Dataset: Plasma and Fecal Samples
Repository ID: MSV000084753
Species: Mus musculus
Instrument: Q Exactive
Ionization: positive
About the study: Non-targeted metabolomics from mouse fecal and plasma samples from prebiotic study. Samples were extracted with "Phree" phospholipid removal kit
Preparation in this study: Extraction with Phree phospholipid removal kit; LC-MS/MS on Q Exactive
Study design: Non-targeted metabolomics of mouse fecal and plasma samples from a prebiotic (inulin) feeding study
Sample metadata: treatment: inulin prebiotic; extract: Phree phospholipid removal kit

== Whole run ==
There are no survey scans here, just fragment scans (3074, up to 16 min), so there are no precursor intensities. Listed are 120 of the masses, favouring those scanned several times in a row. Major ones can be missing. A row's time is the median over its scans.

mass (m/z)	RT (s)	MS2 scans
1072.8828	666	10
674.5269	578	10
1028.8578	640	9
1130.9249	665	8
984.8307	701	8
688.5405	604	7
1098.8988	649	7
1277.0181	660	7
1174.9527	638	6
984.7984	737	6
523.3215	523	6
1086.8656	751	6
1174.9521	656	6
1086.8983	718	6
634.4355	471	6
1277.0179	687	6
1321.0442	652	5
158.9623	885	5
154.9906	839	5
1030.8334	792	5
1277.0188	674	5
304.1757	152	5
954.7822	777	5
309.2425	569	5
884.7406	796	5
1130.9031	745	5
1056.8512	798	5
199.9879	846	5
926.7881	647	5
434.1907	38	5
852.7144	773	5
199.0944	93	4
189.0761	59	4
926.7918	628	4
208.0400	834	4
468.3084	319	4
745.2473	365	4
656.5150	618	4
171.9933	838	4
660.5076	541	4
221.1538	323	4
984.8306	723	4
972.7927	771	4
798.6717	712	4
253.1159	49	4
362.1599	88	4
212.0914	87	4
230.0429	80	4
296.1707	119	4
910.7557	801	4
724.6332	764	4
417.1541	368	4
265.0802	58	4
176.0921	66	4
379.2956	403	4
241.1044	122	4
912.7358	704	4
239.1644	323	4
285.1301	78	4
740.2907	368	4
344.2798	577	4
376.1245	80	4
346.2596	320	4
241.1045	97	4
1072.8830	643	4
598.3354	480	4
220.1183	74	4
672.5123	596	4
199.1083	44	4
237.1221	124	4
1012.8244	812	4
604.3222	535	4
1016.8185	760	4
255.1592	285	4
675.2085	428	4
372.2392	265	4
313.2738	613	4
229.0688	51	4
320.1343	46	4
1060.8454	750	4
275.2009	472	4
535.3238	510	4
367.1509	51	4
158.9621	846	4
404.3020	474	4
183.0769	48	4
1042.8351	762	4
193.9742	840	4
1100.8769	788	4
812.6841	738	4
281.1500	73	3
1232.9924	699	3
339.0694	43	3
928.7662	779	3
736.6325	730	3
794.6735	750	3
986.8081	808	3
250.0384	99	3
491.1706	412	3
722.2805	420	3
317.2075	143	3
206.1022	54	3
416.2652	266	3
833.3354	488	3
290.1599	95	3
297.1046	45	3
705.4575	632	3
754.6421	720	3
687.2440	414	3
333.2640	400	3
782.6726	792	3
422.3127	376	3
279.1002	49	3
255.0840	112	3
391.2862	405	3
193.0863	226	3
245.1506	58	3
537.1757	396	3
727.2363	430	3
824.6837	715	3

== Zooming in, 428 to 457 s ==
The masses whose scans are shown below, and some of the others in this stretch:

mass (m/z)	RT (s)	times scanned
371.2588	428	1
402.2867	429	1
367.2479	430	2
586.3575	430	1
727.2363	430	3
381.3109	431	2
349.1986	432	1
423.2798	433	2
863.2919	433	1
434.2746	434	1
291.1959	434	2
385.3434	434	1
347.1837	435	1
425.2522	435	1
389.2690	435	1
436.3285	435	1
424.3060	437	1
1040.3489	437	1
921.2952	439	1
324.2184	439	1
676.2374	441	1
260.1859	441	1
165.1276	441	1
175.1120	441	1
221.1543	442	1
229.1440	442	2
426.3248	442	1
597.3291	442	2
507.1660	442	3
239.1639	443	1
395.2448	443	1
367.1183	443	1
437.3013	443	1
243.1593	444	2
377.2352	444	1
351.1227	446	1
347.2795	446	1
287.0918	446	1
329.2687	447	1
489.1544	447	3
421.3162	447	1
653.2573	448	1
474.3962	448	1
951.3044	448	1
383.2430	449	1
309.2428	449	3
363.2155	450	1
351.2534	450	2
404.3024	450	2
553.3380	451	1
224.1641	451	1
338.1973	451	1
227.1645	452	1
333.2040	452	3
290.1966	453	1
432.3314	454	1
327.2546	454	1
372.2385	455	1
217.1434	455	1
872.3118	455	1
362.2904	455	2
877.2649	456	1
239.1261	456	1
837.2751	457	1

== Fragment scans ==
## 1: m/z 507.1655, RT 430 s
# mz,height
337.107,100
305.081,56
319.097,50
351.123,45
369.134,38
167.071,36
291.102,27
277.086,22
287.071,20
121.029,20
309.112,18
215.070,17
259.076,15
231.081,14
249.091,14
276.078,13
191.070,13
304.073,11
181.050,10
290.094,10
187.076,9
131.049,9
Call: Likely formula C28H26O9 ([M+H]+, ion C28H27O9+).
Candidates for C28H26O9 [M+H]+, with the chance of each:
  0.21 COc1cc(C2Oc3c(OC)cc(C=CC=O)cc3C2COC(=O)c2ccc(O)cc2)cc(OC)c1O (in silico)
  0.79 other
Annotated peaks:
  369.134 C21H21O6+
  351.123 C21H19O5+
  337.107 C20H17O5+
  319.097 C20H15O4+
  309.112 C19H17O4+
  305.081 C19H13O4+
  304.073 C19H12O4+•
  291.102 C19H15O3+
  287.071 C19H11O3+
  277.086 C18H13O3+
  276.078 C18H12O3+•
  259.076 C18H11O2+
  249.091 C17H13O2+
  231.081 C17H11O+
  215.070 C13H11O3+
  191.070 C11H11O3+
  187.076 C12H11O2+
  181.050 C9H9O4+
  167.071 C9H11O3+
  131.049 C9H7O+
  121.029 C7H5O2+

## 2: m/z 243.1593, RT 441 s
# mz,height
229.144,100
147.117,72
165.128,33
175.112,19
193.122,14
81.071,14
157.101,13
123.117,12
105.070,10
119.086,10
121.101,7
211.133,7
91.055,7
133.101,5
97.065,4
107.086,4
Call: A weak lead: FA 12:2;O2 methyl ester, C13H22O4, [M+H]+.
Annotated peaks:
  229.144 C12H21O4+ (CH2 lost)
  211.133 C12H19O3+ (CH4O lost)
  193.122 C12H17O2+
  175.112 C12H15O+
  165.128 C11H17O+ (C2H6O3 lost)
  157.101 C12H13+
  147.117 C11H15+
  133.101 C10H13+
  123.117 C9H15+
  121.101 C9H13+
  119.086 C9H11+
  107.086 C8H11+
  105.070 C8H9+
  97.065 C6H9O+
  91.055 C7H7+
  81.071 C6H9+

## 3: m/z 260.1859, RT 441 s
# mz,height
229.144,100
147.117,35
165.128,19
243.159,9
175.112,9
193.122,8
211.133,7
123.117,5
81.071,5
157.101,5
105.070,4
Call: Appears at about the same time as scan 2, and together they fit one molecule, C13H22O4, as [M+H]+ there and [M+NH4]+ here. That would make the ion C13H26NO4+.
Annotated peaks:
  243.159 C13H23O4+ (NH3 lost)
  229.144 C12H21O4+ (CH5N lost)
  211.133 C12H19O3+
  193.122 C12H17O2+
  175.112 C12H15O+
  165.128 C11H17O+
  157.101 C12H13+
  147.117 C11H15+
  123.117 C9H15+
  105.070 C8H9+
  81.071 C6H9+

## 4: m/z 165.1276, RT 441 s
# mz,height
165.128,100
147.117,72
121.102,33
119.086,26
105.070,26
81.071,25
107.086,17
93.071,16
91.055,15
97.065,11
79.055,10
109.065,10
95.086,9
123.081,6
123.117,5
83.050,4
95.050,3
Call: The ion is C11H17O+.
Annotated peaks:
  165.128 C11H17O+ precursor
  147.117 C11H15+ (H2O lost)
  123.117 C9H15+ (C2H2O lost)
  123.081 C8H11O+ (C3H6 lost)
  121.102 C9H13+ (C2H4O lost)
  119.086 C9H11+ (C2H6O lost)
  109.065 C7H9O+ (C4H8 lost)
  107.086 C8H11+ (C3H6O lost)
  105.070 C8H9+ (C3H8O lost)
  97.065 C6H9O+ (C5H8 lost)
  95.086 C7H11+ (C4H6O lost)
  95.050 C6H7O+ (C5H10 lost)
  93.071 C7H9+ (C4H8O lost)
  91.055 C7H7+ (C4H10O lost)
  83.050 C5H7O+ (C6H10 lost)
  81.071 C6H9+ (C5H8O lost)
  79.055 C6H7+ (C5H10O lost)

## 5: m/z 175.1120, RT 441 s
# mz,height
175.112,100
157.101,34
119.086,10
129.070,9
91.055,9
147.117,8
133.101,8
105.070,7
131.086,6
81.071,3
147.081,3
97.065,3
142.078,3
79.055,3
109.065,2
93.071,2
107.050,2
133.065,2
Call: The ion is C12H15O+. May be an in-source fragment.
Annotated peaks:
  175.112 C12H15O+ precursor
  157.101 C12H13+ (H2O lost)
  147.117 C11H15+ (CO lost)
  147.081 C10H11O+ (C2H4 lost)
  133.101 C10H13+ (C2H2O lost)
  133.065 C9H9O+ (C3H6 lost)
  131.086 C10H11+ (C2H4O lost)
  129.070 C10H9+ (C2H6O lost)
  119.086 C9H11+ (C3H4O lost)
  109.065 C7H9O+ (C5H6 lost)
  107.050 C7H7O+ (C5H8 lost)
  105.070 C8H9+ (C4H6O lost)
  97.065 C6H9O+ (C6H6 lost)
  93.071 C7H9+ (C5H6O lost)
  91.055 C7H7+ (C5H8O lost)
  81.071 C6H9+ (C6H6O lost)
  79.055 C6H7+ (C6H8O lost)

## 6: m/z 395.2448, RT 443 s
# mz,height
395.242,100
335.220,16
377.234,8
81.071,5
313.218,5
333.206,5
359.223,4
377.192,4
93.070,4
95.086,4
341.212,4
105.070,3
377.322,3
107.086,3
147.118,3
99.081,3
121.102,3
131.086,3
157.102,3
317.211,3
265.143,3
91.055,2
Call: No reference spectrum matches. No formula scored well. Neutral losses: H2O to 377.234, 2 H2O to 359.223. Fragments with one fitting formula: 157.102 C12H13+, 147.118 C11H15+, 131.086 C10H11+, 121.102 C9H13+, 107.086 C8H11+, 105.070 C8H9+, 99.081 C6H11O+, 95.086 C7H11+, 93.070 C7H9+, 91.055 C7H7+, 81.071 C6H9+.

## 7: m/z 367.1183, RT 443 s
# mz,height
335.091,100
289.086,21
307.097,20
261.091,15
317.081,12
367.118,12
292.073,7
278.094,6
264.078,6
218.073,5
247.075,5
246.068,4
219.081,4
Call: Likely formula C21H18O6 ([M+H]+, ion C21H19O6+).
Annotated peaks:
  367.118 C21H19O6+ precursor
  335.091 C20H15O5+ (CH4O lost)
  317.081 C20H13O4+
  307.097 C19H15O4+ (C2H4O2 lost)
  289.086 C19H13O3+ (C2H6O3 lost)
  261.091 C18H13O2+
  247.075 C17H11O2+
  219.081 C16H11O+

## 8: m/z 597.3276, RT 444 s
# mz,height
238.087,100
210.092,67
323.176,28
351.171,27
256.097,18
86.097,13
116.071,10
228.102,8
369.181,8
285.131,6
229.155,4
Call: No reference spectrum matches. No formula scored well. Fragments with one fitting formula: 116.071 C5H10NO2+, 86.097 C5H12N+.

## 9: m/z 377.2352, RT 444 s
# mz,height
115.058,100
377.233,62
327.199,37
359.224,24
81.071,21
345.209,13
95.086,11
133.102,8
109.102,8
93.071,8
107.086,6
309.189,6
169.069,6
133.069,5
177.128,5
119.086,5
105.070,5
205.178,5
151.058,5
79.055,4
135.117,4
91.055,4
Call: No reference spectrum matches. Tentative formulas, best first: C19H37O5S+, score 0.24. Neutral losses: H2O to 359.224, CH4O to 345.209. Fragments with one fitting formula: 133.102 C10H13+, 109.102 C8H13+, 107.086 C8H11+, 95.086 C7H11+, 93.071 C7H9+, 81.071 C6H9+.

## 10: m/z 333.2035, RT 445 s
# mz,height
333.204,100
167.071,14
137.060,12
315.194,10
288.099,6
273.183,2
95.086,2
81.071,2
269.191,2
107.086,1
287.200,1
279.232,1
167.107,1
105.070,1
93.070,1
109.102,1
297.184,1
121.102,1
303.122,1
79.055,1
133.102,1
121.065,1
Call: Likely formula C18H30O4 ([M+Na]+, ion C18H30NaO4+).
Annotated peaks:
  333.204 C18H30NaO4+ precursor
  315.194 C18H28NaO3+ (H2O lost)
  287.200 C17H28NaO2+ (CH2O2 lost)
  273.183 C16H26NaO2+ (C2H4O2 lost)
  167.107 C10H15O2+
  167.071 C9H11O3+
  137.060 C8H9O2+
  133.102 C10H13+
  121.102 C9H13+
  121.065 C8H9O+
  109.102 C8H13+
  107.086 C8H11+
  105.070 C8H9+
  95.086 C7H11+
  93.070 C7H9+
  81.071 C6H9+
  79.055 C6H7+

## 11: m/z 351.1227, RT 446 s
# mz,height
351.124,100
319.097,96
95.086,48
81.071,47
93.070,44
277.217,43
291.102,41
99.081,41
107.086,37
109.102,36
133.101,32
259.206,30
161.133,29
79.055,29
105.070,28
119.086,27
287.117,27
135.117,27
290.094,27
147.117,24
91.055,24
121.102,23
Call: Ion formula probably C21H19O5+.
Annotated peaks:
  351.124 C21H19O5+ precursor
  319.097 C20H15O4+ (CH4O lost)
  291.102 C19H15O3+ (C2H4O2 lost)
  290.094 C19H14O3+•
  133.101 C10H13+
  121.102 C9H13+
  119.086 C9H11+
  107.086 C8H11+
  105.070 C8H9+
  99.081 C6H11O+
  95.086 C7H11+
  93.070 C7H9+
  91.055 C7H7+
  81.071 C6H9+
  79.055 C6H7+

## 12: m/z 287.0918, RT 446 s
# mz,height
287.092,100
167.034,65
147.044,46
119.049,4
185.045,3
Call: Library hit: Sakuranetin; C16H14O5; [M+H]+; COc1cc(O)c2c(c1)OC(c1ccc(O)cc1)CC2=O. Regioisomers cannot be ruled out by MS2. Belongs to Phenylpropanoids and polyketides / Flavonoids.
Annotated peaks:
  287.092 C16H15O5+ precursor
  167.034 C8H7O4+
  147.044 C9H7O2+
  119.049 C8H7O+

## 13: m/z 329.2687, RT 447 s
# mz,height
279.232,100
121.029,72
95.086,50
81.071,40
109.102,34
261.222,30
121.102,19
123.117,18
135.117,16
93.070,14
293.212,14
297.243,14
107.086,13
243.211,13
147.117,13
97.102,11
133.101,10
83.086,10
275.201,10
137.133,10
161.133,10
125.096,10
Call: Likely formula C19H36O4 ([M+H]+, ion C19H37O4+).
Annotated peaks:
  297.243 C18H33O3+ (CH4O lost)
  279.232 C18H31O2+
  261.222 C18H29O+
  243.211 C18H27+
  161.133 C12H17+
  147.117 C11H15+
  137.133 C10H17+
  135.117 C10H15+
  133.101 C10H13+
  125.096 C8H13O+
  123.117 C9H15+
  121.102 C9H13+
  109.102 C8H13+
  107.086 C8H11+
  97.102 C7H13+
  95.086 C7H11+
  93.070 C7H9+
  83.086 C6H11+
  81.071 C6H9+

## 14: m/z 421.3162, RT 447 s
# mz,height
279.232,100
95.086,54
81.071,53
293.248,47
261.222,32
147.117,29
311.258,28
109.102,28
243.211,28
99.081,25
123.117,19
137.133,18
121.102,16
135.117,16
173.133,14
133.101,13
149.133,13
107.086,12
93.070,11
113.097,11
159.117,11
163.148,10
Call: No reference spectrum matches. Tentative formulas, best first: C22H45O7+, score 0.37. Fragments with one fitting formula: 173.133 C13H17+, 163.148 C12H19+, 159.117 C12H15+, 149.133 C11H17+, 147.117 C11H15+, 137.133 C10H17+, 135.117 C10H15+, 133.101 C10H13+, 123.117 C9H15+, 121.102 C9H13+, 113.097 C7H13O+, 109.102 C8H13+, 107.086 C8H11+, 99.081 C6H11O+, 95.086 C7H11+, 93.070 C7H9+, 81.071 C6H9+.

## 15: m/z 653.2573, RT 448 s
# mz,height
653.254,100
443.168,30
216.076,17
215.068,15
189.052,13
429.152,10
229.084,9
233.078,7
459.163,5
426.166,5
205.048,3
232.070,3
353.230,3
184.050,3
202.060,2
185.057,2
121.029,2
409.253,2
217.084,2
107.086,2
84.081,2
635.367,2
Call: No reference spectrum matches. Tentative formulas, best first: C33H42NaO12+, score 0.16. Fragments with one fitting formula: 107.086 C8H11+, 84.081 C5H10N+.

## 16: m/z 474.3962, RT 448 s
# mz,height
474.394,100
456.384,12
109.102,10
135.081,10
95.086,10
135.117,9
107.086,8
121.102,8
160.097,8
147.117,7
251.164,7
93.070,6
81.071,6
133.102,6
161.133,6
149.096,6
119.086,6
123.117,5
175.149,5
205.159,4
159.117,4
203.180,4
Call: The ion is C30H52NO3+.
Annotated peaks:
  474.394 C30H52NO3+ precursor
  456.384 C30H50NO2+ (H2O lost)
  251.164 C15H23O3+
  205.159 C14H21O+
  203.180 C15H23+
  175.149 C13H19+
  161.133 C12H17+
  160.097 C7H14NO3+
  159.117 C12H15+
  149.096 C10H13O+
  147.117 C11H15+
  135.117 C10H15+
  135.081 C9H11O+
  133.102 C10H13+
  123.117 C9H15+
  121.102 C9H13+
  119.086 C9H11+
  109.102 C8H13+
  107.086 C8H11+
  95.086 C7H11+
  93.070 C7H9+
  81.071 C6H9+

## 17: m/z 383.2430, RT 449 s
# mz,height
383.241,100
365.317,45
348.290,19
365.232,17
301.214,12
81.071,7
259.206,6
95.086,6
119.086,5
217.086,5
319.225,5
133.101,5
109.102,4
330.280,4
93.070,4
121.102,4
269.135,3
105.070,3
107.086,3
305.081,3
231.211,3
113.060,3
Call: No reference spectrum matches. No formula scored well. Neutral losses: H2O to 365.232. Fragments with one fitting formula: 133.101 C10H13+, 121.102 C9H13+, 119.086 C9H11+, 113.060 C6H9O2+, 109.102 C8H13+, 107.086 C8H11+, 105.070 C8H9+, 95.086 C7H11+, 93.070 C7H9+, 81.071 C6H9+.

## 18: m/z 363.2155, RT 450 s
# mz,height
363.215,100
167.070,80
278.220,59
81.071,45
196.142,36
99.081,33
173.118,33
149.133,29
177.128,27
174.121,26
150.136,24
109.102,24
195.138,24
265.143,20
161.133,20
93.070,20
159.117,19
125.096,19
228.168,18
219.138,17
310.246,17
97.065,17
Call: Ion formula probably C19H32NaO5+. This ion alone may not settle the call.
Annotated peaks:
  363.215 C19H32NaO5+ precursor
  265.143 C15H21O4+
  219.138 C14H19O2+
  195.138 C12H19O2+
  177.128 C12H17O+
  173.118 C9H17O3+
  167.070 C9H11O3+
  161.133 C12H17+
  159.117 C12H15+
  149.133 C11H17+
  125.096 C8H13O+
  109.102 C8H13+
  99.081 C6H11O+
  97.065 C6H9O+
  93.070 C7H9+
  81.071 C6H9+

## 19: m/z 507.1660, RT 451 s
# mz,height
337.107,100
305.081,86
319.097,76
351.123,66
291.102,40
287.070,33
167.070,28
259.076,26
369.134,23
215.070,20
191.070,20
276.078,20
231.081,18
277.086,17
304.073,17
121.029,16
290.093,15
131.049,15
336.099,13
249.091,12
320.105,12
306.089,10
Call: Likely formula C28H26O9 ([M+H]+, ion C28H27O9+).
Candidates for C28H26O9 [M+H]+, with the chance of each:
  0.21 COc1cc(C2Oc3c(OC)cc(C=CC=O)cc3C2COC(=O)c2ccc(O)cc2)cc(OC)c1O (in silico)
  0.79 other
Annotated peaks:
  369.134 C21H21O6+
  351.123 C21H19O5+
  337.107 C20H17O5+
  336.099 C20H16O5+•
  320.105 C20H16O4+•
  319.097 C20H15O4+
  305.081 C19H13O4+
  304.073 C19H12O4+•
  291.102 C19H15O3+
  290.093 C19H14O3+•
  287.070 C19H11O3+
  277.086 C18H13O3+
  276.078 C18H12O3+•
  259.076 C18H11O2+
  249.091 C17H13O2+
  231.081 C17H11O+
  215.070 C13H11O3+
  191.070 C11H11O3+
  167.070 C9H11O3+
  131.049 C9H7O+
  121.029 C7H5O2+

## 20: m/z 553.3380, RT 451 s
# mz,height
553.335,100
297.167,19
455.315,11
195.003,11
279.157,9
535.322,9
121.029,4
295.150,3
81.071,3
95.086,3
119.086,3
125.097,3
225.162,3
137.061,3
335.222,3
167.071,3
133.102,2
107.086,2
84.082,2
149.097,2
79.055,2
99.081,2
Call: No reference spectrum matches. No formula scored well. Fragments with one fitting formula: 167.071 C9H11O3+, 149.097 C10H13O+, 137.061 C8H9O2+, 133.102 C10H13+, 125.097 C8H13O+, 119.086 C9H11+, 107.086 C8H11+, 95.086 C7H11+, 84.082 C5H10N+, 81.071 C6H9+.

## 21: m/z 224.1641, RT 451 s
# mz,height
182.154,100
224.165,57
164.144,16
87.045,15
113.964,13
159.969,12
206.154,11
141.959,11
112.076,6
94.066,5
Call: The ion is C13H22NO2+.
Annotated peaks:
  224.165 C13H22NO2+ precursor
  206.154 C13H20NO+ (H2O lost)
  182.154 C11H20NO+ (C2H2O lost)
  164.144 C11H18N+ (C2H4O2 lost)
  112.076 C6H10NO+
  94.066 C6H8N+
  87.045 C4H7O2+

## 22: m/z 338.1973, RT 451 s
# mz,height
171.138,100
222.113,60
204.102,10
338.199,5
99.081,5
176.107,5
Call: Likely formula C18H27NO5 ([M+H]+, ion C18H28NO5+).
Annotated peaks:
  338.199 C18H28NO5+ precursor
  222.113 C12H16NO3+
  204.102 C12H14NO2+
  176.107 C11H14NO+
  171.138 C10H19O2+
  99.081 C6H11O+

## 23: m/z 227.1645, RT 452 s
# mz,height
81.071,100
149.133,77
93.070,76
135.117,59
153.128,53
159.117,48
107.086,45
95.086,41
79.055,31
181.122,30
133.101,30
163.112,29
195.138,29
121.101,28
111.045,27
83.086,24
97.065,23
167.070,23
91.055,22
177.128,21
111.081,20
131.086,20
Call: The ion is C13H23O3+.
Annotated peaks:
  195.138 C12H19O2+ (CH4O lost)
  181.122 C11H17O2+ (C2H6O lost)
  177.128 C12H17O+
  163.112 C11H15O+
  159.117 C12H15+
  153.128 C10H17O+ (C3H6O2 lost)
  149.133 C11H17+ (C2H6O3 lost)
  135.117 C10H15+ (C3H8O3 lost)
  133.101 C10H13+
  131.086 C10H11+
  121.101 C9H13+
  111.081 C7H11O+
  111.045 C6H7O2+
  107.086 C8H11+
  97.065 C6H9O+
  95.086 C7H11+
  93.070 C7H9+
  91.055 C7H7+
  83.086 C6H11+
  81.071 C6H9+
  79.055 C6H7+

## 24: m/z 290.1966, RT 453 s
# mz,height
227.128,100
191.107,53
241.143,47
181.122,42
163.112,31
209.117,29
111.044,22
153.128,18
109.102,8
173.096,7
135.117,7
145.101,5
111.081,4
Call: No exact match. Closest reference: 4-Oxododecanedioic acid, O=C(O)CCCCCCCC(=O)CCC(=O)O ([M+NH4]+ 262.1649), shifted by +28.0313 (+C2H4). 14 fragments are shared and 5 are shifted. So [M+NH4]+ of C14H24O5. The scaffold is a hypothesis.
Annotated peaks:
  227.128 C12H19O4+
  209.117 C12H17O3+
  191.107 C12H15O2+
  181.122 C11H17O2+
  173.096 C12H13O+
  163.112 C11H15O+
  153.128 C10H17O+
  145.101 C11H13+
  135.117 C10H15+
  111.081 C7H11O+
  111.044 C6H7O2+
  109.102 C8H13+

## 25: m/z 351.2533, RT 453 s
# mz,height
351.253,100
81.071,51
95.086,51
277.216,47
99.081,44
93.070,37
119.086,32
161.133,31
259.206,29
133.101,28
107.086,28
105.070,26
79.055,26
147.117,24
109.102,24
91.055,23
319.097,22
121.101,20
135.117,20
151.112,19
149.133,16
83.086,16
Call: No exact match. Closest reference: FA 18:3;O ([M+H]+ 295.2268), shifted by +56.0262 (+C3H4O). (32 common, 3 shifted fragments) Likely C21H34O4, observed as [M+H]+. Treat the relationship as a lead only.
Annotated peaks:
  351.253 C21H35O4+ precursor
  277.216 C18H29O2+ (C3H6O2 lost)
  161.133 C12H17+
  151.112 C10H15O+
  149.133 C11H17+
  147.117 C11H15+
  135.117 C10H15+
  133.101 C10H13+
  121.101 C9H13+
  119.086 C9H11+
  109.102 C8H13+
  107.086 C8H11+
  105.070 C8H9+
  99.081 C6H11O+
  95.086 C7H11+
  93.070 C7H9+
  91.055 C7H7+
  83.086 C6H11+
  81.071 C6H9+
  79.055 C6H7+

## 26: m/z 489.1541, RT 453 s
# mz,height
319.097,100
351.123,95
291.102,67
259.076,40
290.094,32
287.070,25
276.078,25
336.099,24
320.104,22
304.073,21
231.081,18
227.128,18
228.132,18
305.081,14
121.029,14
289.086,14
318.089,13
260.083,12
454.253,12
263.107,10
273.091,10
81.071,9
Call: This mass peaks at the same time as that of scan 1, and together they fit one molecule, C28H26O9, as [M+H]+ there and [M+H-H2O]+ here. That would make the ion C28H25O8+.
Annotated peaks:
  351.123 C21H19O5+
  336.099 C20H16O5+•
  320.104 C20H16O4+•
  319.097 C20H15O4+
  318.089 C20H14O4+•
  305.081 C19H13O4+
  304.073 C19H12O4+•
  291.102 C19H15O3+
  290.094 C19H14O3+•
  289.086 C19H13O3+
  287.070 C19H11O3+
  276.078 C18H12O3+•
  273.091 C19H13O2+
  263.107 C18H15O2+
  260.083 C18H12O2+•
  259.076 C18H11O2+
  231.081 C17H11O+
  121.029 C7H5O2+
  81.071 C6H9+

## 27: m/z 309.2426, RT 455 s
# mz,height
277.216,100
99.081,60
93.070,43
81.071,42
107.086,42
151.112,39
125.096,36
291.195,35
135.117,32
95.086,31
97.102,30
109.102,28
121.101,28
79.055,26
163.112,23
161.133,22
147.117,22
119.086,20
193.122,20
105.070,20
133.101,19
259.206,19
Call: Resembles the [M+H]+ spectrum of FA 18:3;O (m/z 295.2268); the precursor differs by +CH2. 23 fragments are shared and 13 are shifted. So [M+H]+ of C19H32O3. The link is tentative.
Annotated peaks:
  277.216 C18H29O2+ (CH4O lost)
  163.112 C11H15O+
  161.133 C12H17+
  151.112 C10H15O+
  147.117 C11H15+
  135.117 C10H15+
  133.101 C10H13+
  125.096 C8H13O+
  121.101 C9H13+
  119.086 C9H11+
  109.102 C8H13+
  107.086 C8H11+
  105.070 C8H9+
  99.081 C6H11O+
  97.102 C7H13+
  95.086 C7H11+
  93.070 C7H9+
  81.071 C6H9+
  79.055 C6H7+

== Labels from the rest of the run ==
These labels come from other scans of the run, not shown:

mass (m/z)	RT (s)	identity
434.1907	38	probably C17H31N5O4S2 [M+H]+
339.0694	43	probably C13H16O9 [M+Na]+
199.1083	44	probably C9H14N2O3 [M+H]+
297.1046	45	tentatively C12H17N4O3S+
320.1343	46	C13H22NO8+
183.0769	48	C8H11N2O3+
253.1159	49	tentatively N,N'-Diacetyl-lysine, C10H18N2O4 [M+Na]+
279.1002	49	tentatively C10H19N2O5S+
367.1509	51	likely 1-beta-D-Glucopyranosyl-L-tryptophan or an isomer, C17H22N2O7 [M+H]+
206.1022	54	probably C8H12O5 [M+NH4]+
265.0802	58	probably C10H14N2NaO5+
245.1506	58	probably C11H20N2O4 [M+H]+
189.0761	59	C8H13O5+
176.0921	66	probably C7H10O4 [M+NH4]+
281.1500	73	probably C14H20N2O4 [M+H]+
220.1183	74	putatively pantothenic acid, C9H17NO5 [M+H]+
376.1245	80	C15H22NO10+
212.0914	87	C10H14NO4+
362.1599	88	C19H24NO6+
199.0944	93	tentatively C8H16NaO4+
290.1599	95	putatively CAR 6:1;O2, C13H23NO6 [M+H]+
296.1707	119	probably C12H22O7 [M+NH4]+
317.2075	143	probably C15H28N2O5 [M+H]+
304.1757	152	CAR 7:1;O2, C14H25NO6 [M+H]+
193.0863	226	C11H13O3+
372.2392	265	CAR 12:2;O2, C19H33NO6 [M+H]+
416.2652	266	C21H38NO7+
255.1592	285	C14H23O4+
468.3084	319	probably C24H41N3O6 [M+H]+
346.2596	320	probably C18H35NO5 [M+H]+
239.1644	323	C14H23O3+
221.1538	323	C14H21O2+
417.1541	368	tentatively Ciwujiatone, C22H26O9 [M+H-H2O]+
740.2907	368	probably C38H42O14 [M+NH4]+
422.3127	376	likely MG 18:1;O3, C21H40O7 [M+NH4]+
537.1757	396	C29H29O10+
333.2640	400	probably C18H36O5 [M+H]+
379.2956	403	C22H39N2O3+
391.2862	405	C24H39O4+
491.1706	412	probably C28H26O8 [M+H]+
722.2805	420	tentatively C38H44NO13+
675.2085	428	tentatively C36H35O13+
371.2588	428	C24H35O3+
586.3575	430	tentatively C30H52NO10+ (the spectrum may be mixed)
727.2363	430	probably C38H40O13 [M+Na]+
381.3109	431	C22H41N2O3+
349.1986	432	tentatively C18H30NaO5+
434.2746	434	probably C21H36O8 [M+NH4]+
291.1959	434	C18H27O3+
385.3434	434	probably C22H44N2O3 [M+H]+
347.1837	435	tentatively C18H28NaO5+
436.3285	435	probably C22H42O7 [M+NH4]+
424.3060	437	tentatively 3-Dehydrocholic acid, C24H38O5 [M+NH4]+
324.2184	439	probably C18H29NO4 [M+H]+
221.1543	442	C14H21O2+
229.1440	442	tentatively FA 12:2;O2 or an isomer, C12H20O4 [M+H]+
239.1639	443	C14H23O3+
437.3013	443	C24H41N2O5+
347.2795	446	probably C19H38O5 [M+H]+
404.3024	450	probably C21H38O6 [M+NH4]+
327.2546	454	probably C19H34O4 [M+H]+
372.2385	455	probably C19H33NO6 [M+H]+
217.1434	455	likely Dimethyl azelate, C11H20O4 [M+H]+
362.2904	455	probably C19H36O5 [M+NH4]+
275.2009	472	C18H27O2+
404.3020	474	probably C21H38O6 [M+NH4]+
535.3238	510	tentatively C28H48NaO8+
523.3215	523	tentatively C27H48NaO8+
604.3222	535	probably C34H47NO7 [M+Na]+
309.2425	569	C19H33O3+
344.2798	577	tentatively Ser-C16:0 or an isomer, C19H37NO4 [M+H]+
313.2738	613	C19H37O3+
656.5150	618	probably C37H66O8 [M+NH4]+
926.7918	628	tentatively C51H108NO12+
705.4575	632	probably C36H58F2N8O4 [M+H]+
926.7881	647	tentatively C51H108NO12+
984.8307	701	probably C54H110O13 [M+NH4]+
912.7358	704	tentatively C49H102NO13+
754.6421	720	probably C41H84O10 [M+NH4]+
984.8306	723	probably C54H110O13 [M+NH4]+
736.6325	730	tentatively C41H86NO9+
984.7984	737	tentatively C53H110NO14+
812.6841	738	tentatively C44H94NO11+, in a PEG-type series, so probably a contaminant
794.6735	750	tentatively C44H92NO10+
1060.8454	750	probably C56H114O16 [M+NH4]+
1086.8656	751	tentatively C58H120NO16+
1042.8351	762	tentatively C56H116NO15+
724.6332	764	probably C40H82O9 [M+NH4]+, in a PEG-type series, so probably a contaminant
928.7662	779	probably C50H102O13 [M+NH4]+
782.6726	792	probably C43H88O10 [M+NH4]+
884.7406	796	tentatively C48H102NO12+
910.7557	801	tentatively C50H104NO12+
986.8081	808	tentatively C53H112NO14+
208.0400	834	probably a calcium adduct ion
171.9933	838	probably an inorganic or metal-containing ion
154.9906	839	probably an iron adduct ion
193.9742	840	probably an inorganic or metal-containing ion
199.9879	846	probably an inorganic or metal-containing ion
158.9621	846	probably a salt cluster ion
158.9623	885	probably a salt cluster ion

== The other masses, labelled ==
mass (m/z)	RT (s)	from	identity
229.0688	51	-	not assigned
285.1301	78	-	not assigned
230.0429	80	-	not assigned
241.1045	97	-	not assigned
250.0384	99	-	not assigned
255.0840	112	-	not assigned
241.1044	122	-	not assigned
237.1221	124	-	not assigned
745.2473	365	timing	probably [M+Na]+ of the molecule that gives 740.2907 (C38H42O14)
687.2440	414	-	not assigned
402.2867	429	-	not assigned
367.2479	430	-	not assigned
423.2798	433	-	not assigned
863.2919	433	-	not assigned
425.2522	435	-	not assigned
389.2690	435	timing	probably [M+H-H2O]+ of the molecule that gives 424.3060 (tentatively 3-Dehydrocholic acid)
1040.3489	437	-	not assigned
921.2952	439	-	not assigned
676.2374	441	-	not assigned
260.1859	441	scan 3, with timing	probably [M+NH4]+ of the molecule that gives 243.1593 (tentatively FA 12:2;O2 methyl ester)
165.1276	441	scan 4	C11H17O+
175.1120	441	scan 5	C12H15O+
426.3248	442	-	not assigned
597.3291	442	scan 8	not assigned
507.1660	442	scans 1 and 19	probably C28H26O9 [M+H]+
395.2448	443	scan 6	not assigned
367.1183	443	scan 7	probably C21H18O6 [M+H]+
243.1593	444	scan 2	tentatively FA 12:2;O2 methyl ester, C13H22O4 [M+H]+
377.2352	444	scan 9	not assigned
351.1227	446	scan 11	tentatively C21H19O5+
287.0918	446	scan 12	putatively Sakuranetin, C16H14O5 [M+H]+
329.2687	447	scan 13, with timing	probably [M+H-H2O]+ of the molecule that gives 347.2795 (C19H38O5)
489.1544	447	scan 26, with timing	probably [M+H-H2O]+ of the molecule that gives 507.1660 (C28H26O9)
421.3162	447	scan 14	not assigned
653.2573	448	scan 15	not assigned
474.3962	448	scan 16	C30H52NO3+
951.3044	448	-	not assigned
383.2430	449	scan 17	not assigned
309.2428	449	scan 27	probably C19H32O3 [M+H]+
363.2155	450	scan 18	tentatively C19H32NaO5+
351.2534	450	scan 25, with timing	probably [M+H-2H2O]+ of the molecule that gives 404.3024 (C21H38O6)
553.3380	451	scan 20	not assigned
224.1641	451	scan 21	C13H22NO2+
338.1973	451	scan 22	probably C18H27NO5 [M+H]+
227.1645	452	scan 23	C13H23O3+
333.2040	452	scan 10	probably C18H30O4 [M+Na]+
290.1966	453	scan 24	probably C14H24O5 [M+NH4]+
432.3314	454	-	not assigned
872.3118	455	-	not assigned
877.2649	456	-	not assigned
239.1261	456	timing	probably [M+Na]+ of the molecule that gives 217.1434 (likely Dimethyl azelate)
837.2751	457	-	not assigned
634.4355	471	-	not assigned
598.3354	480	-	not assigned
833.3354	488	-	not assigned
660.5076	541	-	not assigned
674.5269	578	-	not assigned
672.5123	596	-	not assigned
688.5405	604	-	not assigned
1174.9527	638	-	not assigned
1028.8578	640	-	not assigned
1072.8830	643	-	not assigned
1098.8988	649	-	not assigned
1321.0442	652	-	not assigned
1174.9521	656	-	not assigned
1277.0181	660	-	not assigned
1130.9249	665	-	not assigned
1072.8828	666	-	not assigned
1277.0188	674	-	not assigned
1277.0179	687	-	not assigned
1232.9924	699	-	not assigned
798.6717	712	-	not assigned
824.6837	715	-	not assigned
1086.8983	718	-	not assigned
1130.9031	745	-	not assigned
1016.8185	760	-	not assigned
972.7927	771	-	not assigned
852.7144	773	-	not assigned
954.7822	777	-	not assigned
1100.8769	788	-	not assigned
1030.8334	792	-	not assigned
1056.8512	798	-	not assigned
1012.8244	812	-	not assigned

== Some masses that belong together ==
- At 368 s, 2 masses probably come from one molecule, C38H42O14: 740.2907 [M+NH4]+ and 745.2473 [M+Na]+.
- At 437 s, 2 masses probably come from one molecule, tentatively 3-Dehydrocholic acid (C24H38O5): 424.3060 [M+NH4]+ and 389.2690 [M+H-H2O]+.
- At 442 s, 2 masses probably come from one molecule, C28H26O9: 507.1660 [M+H]+ and 489.1544 [M+H-H2O]+.
- At 444 s, 2 masses probably come from one molecule, tentatively FA 12:2;O2 methyl ester (C13H22O4): 243.1593 [M+H]+ and 260.1859 [M+NH4]+.
- At 446 s, 2 masses probably come from one molecule, C19H38O5: 347.2795 [M+H]+ and 329.2687 [M+H-H2O]+.
- At 450 s, 2 masses probably come from one molecule, C21H38O6: 404.3024 [M+NH4]+ and 351.2534 [M+H-2H2O]+.
- At 455 s, 2 masses probably come from one molecule, likely Dimethyl azelate (C11H20O4): 217.1434 [M+H]+ and 239.1261 [M+Na]+.